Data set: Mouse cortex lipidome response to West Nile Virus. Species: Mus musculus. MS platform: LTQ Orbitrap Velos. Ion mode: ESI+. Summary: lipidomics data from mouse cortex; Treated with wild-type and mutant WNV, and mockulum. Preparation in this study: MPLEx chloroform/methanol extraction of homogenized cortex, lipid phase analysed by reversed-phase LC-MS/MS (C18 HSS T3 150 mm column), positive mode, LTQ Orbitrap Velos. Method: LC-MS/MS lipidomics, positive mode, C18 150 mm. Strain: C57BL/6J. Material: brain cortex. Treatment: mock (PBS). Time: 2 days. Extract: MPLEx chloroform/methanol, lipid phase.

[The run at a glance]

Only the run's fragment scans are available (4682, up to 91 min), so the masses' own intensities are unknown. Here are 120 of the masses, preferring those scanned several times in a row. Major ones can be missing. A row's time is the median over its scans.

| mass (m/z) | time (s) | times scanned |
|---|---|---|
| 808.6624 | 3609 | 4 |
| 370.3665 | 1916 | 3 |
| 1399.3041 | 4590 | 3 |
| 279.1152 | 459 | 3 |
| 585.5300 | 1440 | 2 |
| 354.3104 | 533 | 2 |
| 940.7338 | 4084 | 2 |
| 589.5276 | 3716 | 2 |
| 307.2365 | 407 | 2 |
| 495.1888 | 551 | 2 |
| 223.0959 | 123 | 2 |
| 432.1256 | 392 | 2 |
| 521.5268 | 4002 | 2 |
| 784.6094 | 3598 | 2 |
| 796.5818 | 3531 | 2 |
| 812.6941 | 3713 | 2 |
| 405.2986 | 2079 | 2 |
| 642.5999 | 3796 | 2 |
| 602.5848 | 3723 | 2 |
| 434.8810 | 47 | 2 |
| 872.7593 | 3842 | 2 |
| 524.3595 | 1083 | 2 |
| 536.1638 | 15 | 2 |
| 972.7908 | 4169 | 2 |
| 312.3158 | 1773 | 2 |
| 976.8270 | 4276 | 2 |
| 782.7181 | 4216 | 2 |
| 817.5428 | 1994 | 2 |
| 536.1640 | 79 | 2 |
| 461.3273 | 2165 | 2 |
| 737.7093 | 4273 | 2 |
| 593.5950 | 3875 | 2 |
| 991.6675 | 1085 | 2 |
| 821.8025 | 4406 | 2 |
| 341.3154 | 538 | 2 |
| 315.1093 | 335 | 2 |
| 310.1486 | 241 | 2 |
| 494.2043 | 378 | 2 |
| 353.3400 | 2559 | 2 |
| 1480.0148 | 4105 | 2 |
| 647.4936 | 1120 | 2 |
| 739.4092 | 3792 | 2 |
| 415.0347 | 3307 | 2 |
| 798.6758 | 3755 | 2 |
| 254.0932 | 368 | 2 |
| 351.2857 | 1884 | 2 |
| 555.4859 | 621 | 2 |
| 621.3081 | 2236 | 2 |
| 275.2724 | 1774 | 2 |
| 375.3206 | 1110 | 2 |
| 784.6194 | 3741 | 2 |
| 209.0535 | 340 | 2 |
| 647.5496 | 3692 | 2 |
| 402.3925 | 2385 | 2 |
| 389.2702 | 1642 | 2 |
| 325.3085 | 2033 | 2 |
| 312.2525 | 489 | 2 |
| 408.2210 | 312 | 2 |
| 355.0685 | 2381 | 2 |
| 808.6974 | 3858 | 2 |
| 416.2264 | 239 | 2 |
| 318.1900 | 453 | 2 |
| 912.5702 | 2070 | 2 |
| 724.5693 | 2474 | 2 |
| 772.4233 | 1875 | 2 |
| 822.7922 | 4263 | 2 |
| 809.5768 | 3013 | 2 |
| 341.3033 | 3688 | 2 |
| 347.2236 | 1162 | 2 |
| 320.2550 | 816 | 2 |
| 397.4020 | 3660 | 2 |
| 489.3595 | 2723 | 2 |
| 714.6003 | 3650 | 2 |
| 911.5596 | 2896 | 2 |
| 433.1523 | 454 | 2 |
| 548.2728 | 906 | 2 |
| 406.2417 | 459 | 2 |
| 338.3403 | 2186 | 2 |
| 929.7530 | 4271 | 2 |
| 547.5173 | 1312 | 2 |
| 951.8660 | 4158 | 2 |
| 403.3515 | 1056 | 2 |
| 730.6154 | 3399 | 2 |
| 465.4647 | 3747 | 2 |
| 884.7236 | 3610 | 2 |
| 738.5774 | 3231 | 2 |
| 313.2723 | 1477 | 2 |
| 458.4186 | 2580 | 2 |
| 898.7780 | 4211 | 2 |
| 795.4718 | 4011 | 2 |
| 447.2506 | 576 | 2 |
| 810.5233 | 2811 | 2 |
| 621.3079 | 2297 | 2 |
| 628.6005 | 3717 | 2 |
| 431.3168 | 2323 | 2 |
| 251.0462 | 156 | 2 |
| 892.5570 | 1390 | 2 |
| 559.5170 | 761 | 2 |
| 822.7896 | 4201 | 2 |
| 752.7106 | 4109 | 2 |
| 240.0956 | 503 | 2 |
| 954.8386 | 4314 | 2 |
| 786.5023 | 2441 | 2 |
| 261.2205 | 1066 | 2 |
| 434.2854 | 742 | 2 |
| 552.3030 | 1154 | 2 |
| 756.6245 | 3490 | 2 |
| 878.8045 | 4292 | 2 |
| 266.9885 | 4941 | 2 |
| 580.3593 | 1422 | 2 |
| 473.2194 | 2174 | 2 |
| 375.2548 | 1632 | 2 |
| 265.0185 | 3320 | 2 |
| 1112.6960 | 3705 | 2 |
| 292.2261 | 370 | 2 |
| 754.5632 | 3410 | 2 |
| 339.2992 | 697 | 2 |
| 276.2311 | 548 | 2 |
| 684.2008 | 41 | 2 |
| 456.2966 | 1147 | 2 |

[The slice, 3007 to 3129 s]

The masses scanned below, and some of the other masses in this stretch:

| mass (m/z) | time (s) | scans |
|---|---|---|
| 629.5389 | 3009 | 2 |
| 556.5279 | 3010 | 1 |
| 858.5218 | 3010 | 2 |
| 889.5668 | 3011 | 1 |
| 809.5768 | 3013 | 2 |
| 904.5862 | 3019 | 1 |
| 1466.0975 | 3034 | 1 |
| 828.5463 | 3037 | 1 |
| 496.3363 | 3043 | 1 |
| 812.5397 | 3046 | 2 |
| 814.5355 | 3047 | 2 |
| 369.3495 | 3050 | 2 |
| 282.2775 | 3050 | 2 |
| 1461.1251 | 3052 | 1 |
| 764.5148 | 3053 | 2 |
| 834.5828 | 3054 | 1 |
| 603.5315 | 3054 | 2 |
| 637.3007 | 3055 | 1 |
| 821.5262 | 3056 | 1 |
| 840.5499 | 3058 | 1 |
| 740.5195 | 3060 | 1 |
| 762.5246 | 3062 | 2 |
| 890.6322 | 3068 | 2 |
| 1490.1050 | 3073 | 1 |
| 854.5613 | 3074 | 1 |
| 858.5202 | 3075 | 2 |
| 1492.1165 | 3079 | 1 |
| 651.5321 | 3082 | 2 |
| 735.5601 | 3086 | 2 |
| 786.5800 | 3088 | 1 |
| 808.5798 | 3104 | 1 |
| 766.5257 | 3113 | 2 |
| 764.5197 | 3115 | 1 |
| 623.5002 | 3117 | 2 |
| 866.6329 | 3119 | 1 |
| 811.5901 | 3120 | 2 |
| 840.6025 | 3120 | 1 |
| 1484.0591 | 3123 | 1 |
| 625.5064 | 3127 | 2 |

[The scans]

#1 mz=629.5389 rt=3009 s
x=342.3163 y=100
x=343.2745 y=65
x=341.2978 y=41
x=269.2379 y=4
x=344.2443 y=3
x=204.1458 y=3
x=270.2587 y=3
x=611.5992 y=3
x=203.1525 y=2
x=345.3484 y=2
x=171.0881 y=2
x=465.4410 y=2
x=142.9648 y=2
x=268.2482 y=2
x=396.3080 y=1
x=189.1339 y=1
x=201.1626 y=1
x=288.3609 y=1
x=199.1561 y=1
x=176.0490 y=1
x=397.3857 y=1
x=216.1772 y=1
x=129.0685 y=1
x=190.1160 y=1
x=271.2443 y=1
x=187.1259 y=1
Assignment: Tentative composition C41H71O4+. The selected precursor is its M+2 isotope peak.

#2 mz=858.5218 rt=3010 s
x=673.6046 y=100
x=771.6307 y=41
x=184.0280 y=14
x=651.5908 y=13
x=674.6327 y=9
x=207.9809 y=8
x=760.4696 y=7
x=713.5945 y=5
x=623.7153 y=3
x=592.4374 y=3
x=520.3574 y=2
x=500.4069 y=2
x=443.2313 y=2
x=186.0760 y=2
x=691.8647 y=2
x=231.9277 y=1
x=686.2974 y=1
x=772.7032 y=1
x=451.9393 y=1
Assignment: Composition C46H78NNaO10P+; not identified further. This scan alone may not settle the call. Some main peaks are unassigned, so the spectrum may be mixed.

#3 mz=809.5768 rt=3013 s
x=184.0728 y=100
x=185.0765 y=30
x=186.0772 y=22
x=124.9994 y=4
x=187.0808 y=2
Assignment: A weak lead: PE 40:6, C45H78NO8P, [M+NH4]+. This scan alone may not settle the call.
Annotated peaks:
184.0728 C5H15NO4P+

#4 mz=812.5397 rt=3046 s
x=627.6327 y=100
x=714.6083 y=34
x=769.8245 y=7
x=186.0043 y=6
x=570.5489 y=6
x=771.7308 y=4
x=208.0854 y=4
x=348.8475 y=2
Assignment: Tentative composition C44H79NO10P+. Some main peaks are unassigned, so the spectrum may be mixed.

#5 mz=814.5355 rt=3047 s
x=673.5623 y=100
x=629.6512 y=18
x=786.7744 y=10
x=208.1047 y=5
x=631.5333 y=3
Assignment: Composition C47H77NO8P+; not identified further. This scan alone may not settle the call.

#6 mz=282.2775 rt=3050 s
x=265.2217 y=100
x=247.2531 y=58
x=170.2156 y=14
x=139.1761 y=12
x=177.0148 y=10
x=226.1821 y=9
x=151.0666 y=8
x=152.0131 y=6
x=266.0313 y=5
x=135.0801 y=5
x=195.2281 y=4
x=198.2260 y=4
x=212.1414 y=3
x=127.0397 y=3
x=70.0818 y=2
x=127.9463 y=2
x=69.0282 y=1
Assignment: Composition C18H36NO+; not identified further. This scan alone may not settle the call. Some main peaks are unassigned, so the spectrum may be mixed.

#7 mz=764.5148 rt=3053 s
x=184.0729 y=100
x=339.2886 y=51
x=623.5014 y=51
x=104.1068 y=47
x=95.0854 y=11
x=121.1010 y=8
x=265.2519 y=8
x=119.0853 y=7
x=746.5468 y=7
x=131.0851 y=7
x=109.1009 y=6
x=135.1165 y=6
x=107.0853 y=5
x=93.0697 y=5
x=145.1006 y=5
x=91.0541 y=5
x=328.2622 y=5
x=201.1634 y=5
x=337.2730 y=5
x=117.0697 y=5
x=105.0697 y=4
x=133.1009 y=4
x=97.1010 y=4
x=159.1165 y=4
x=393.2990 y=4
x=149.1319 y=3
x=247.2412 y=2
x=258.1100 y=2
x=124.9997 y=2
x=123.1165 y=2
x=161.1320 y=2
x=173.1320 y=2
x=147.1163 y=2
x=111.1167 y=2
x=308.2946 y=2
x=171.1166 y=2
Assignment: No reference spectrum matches. No confident formula. Low-mass fragments fit 145.1006 C11H13+, 135.1165 C10H15+, 131.0851 C10H11+, 121.1010 C9H13+, 119.0853 C9H11+, 109.1009 C8H13+, 107.0853 C8H11+, 104.1068 C5H14NO+, 95.0854 C7H11+, 93.0697 C7H9+, 91.0541 C7H7+.

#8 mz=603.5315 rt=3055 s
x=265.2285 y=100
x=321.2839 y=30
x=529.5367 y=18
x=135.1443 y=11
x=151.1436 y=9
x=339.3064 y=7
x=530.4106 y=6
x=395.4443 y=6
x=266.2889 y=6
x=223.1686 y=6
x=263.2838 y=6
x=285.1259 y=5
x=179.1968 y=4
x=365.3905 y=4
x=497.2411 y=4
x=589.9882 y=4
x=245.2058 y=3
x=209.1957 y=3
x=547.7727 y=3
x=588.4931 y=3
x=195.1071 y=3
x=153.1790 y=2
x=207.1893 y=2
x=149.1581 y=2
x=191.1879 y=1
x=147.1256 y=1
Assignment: Composition C39H71O4+; not identified further. This scan alone may not settle the call.

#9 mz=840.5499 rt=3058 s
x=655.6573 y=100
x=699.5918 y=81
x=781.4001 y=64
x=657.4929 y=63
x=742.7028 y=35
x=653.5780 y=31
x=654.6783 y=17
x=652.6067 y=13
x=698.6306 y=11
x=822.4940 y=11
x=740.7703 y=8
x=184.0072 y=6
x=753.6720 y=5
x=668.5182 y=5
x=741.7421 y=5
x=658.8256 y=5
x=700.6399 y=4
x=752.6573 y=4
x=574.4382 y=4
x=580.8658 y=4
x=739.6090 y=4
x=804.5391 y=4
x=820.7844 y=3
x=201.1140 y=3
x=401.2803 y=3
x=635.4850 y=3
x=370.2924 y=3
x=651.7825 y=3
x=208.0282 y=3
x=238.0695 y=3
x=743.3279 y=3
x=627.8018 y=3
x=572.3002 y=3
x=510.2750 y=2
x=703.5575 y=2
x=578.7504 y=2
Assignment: Tentative composition C49H79NO8P+.

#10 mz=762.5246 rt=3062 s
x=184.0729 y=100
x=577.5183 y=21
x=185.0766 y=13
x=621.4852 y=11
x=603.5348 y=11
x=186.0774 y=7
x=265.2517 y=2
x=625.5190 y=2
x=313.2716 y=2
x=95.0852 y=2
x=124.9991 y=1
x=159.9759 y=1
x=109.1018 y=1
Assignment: C40H77NO10P+; most likely C40H76NO10P as [M+H]+. No structure assigned. Likely class: Glycerophospholipids.
Annotated peaks:
184.0729 C5H15NO4P+
577.5183 C37H69O4+
603.5348 C39H71O4+
621.4852 C34H70O7P+

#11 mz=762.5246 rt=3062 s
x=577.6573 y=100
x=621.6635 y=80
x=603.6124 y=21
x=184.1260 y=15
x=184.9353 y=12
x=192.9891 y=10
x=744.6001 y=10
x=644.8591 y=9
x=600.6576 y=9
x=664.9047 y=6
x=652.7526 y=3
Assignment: Composition C40H77NO10P+; not identified further. This scan alone may not settle the call. Some main peaks are unassigned, so the spectrum may be mixed.

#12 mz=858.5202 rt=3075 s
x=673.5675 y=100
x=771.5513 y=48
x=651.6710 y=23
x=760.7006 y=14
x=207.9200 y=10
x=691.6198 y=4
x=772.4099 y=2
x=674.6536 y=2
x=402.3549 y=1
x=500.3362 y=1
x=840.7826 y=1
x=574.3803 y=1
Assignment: C46H78NNaO10P+; most likely C46H78NO10P as [M+Na]+. No structure assigned. Likely class: Glycerophospholipids. This scan alone may not settle the call.
Annotated peaks:
673.5675 C43H78O3P+

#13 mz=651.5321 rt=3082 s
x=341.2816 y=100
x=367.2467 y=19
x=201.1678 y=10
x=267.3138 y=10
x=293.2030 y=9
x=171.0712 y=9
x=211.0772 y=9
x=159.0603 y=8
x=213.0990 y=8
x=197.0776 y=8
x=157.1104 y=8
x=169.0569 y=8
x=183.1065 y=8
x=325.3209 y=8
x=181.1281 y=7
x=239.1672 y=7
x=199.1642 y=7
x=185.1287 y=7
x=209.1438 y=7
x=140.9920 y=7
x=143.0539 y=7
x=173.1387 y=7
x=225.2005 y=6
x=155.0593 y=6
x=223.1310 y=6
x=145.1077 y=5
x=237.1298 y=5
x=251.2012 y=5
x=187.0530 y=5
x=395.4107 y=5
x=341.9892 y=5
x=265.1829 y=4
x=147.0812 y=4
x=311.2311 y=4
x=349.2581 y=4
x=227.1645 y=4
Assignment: Composition C43H71O4+; not identified further. This scan alone may not settle the call.

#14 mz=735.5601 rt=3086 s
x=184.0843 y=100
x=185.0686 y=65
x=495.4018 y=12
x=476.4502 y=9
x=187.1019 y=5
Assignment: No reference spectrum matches. Tentative formulas, best first: C39H80N2O8P+ 0.13.

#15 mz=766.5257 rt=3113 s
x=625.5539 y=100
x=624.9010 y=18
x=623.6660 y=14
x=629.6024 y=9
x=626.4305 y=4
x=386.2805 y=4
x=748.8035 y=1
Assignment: Composition C43H75NO8P+; not identified further. Likely class: Glycerophospholipids. The selected precursor is its M+2 isotope peak.

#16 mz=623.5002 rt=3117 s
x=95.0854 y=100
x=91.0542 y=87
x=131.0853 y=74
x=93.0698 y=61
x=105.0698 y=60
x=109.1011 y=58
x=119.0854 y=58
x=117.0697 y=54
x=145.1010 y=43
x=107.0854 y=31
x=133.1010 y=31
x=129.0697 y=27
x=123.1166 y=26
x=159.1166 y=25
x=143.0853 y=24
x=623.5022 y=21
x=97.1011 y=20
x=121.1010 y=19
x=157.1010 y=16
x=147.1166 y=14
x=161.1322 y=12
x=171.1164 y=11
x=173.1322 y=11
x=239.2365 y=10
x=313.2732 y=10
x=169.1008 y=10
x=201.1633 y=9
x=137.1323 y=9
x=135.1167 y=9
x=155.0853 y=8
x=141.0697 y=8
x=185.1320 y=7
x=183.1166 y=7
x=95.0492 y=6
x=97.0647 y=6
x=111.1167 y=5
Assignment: Composition C41H67O4+; not identified further.
Annotated peaks:
91.0542 C7H7+
93.0698 C7H9+
95.0492 C6H7O+
95.0854 C7H11+
97.0647 C6H9O+
97.1011 C7H13+
105.0698 C8H9+
107.0854 C8H11+
109.1011 C8H13+
111.1167 C8H15+
117.0697 C9H9+
119.0854 C9H11+
121.1010 C9H13+
123.1166 C9H15+
129.0697 C10H9+
131.0853 C10H11+
133.1010 C10H13+
135.1167 C10H15+
137.1323 C10H17+
141.0697 C11H9+
143.0853 C11H11+
145.1010 C11H13+
147.1166 C11H15+
155.0853 C12H11+
157.1010 C12H13+
159.1166 C12H15+
161.1322 C12H17+
169.1008 C13H13+
171.1164 C13H15+
173.1322 C13H17+
183.1166 C14H15+
185.1320 C14H17+
201.1633 C15H21+
239.2365 C16H31O+
313.2732 C19H37O3+
623.5022 C41H67O4+ precursor

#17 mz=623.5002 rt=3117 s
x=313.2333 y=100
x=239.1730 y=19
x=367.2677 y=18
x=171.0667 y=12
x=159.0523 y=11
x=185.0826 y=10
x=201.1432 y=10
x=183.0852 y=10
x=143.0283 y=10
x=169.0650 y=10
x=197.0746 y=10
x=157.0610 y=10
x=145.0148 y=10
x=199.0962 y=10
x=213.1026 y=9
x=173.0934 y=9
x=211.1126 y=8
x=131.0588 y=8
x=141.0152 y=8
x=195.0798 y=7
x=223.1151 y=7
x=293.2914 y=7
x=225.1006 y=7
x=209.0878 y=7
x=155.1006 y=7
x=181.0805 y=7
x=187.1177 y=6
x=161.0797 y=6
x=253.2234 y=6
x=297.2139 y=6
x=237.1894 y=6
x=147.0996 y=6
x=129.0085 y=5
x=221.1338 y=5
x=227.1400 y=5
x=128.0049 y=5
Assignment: Composition C41H67O4+; not identified further. This scan alone may not settle the call. Some main peaks are unassigned, so the spectrum may be mixed.

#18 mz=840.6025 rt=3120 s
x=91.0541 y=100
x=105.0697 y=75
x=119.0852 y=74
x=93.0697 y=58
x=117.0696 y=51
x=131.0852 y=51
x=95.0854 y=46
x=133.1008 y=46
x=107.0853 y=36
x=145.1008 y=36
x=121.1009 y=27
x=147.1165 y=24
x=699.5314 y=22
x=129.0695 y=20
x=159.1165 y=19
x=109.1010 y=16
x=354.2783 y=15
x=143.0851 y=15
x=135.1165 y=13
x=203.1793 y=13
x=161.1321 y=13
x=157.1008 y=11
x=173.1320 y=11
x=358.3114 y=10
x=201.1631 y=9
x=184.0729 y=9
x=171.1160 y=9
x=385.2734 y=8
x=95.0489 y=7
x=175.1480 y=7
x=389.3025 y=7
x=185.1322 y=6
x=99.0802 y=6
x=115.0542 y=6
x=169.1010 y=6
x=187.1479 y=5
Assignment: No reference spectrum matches. No confident formula. Low-mass fragments fit 173.1320 C13H17+, 171.1160 C13H15+, 169.1010 C13H13+, 161.1321 C12H17+, 159.1165 C12H15+, 157.1008 C12H13+, 147.1165 C11H15+, 145.1008 C11H13+, 143.0851 C11H11+, 135.1165 C10H15+, 133.1008 C10H13+, 131.0852 C10H11+, 129.0695 C10H9+, 121.1009 C9H13+, 119.0852 C9H11+, 117.0696 C9H9+, 115.0542 C9H7+, 109.1010 C8H13+, 107.0853 C8H11+, 105.0697 C8H9+, 99.0802 C6H11O+, 95.0854 C7H11+, 95.0489 C6H7O+, 93.0697 C7H9+, 91.0541 C7H7+.

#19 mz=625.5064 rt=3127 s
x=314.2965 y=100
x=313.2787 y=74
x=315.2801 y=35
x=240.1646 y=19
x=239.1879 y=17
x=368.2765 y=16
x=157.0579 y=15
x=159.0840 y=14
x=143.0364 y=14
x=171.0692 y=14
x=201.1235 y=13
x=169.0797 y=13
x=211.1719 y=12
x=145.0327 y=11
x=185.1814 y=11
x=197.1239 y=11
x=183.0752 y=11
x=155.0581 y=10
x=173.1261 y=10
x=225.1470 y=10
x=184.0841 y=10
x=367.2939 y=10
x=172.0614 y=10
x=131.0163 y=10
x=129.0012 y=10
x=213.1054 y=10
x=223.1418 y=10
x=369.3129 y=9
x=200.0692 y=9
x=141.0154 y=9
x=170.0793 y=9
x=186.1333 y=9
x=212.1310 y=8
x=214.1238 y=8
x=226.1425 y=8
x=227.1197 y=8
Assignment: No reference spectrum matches. No confident formula. Low-mass fragments fit 172.0614 C8H6N5+.

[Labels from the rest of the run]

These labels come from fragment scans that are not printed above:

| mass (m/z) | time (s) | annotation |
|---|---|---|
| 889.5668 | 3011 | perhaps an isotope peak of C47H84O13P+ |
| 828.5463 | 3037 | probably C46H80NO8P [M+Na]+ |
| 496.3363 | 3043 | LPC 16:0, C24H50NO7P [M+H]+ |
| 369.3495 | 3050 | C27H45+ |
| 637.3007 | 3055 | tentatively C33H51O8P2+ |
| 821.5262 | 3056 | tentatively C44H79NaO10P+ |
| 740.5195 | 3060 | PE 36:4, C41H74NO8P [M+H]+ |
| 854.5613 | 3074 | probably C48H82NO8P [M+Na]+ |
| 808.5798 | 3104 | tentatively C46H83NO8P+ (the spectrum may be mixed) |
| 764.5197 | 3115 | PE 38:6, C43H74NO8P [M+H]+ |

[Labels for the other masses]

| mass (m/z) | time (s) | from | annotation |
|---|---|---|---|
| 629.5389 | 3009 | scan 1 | perhaps an isotope peak of C41H71O4+ |
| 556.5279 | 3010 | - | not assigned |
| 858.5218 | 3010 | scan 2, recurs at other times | probably C46H78NNaO10P+ (the spectrum may be mixed) (perhaps background, or a peak's tail) |
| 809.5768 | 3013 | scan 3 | tentatively PE 40:6, C45H78NO8P [M+NH4]+ |
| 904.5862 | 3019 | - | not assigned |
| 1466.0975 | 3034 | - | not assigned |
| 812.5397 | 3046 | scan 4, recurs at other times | tentatively C44H79NO10P+ (the spectrum may be mixed) (perhaps background, or a peak's tail) |
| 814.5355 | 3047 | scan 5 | probably C47H77NO8P+ |
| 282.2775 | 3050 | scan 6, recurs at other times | probably C18H36NO+ (the spectrum may be mixed) (perhaps background, or a peak's tail) |
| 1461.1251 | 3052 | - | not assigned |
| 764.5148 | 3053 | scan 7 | not assigned |
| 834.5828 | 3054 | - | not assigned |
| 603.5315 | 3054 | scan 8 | probably C39H71O4+ |
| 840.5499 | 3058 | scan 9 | tentatively C49H79NO8P+ |
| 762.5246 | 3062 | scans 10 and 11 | probably C40H76NO10P [M+H]+ |
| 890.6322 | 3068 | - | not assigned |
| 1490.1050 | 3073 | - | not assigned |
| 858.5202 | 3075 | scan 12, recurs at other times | probably C46H78NO10P [M+Na]+ (perhaps background, or a peak's tail) |
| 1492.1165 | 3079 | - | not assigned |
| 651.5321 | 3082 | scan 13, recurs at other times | probably C43H71O4+ (perhaps background, or a peak's tail) |
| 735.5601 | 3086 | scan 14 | not assigned |
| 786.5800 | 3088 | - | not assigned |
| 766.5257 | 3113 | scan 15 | perhaps an isotope peak of C43H75NO8P+ |
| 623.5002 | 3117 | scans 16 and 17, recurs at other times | C41H67O4+ (perhaps background, or a peak's tail) |
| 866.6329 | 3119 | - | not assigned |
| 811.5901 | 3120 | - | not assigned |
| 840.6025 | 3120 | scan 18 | not assigned |
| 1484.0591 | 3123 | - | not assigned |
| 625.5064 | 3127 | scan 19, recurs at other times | not assigned (perhaps background, or a peak's tail) |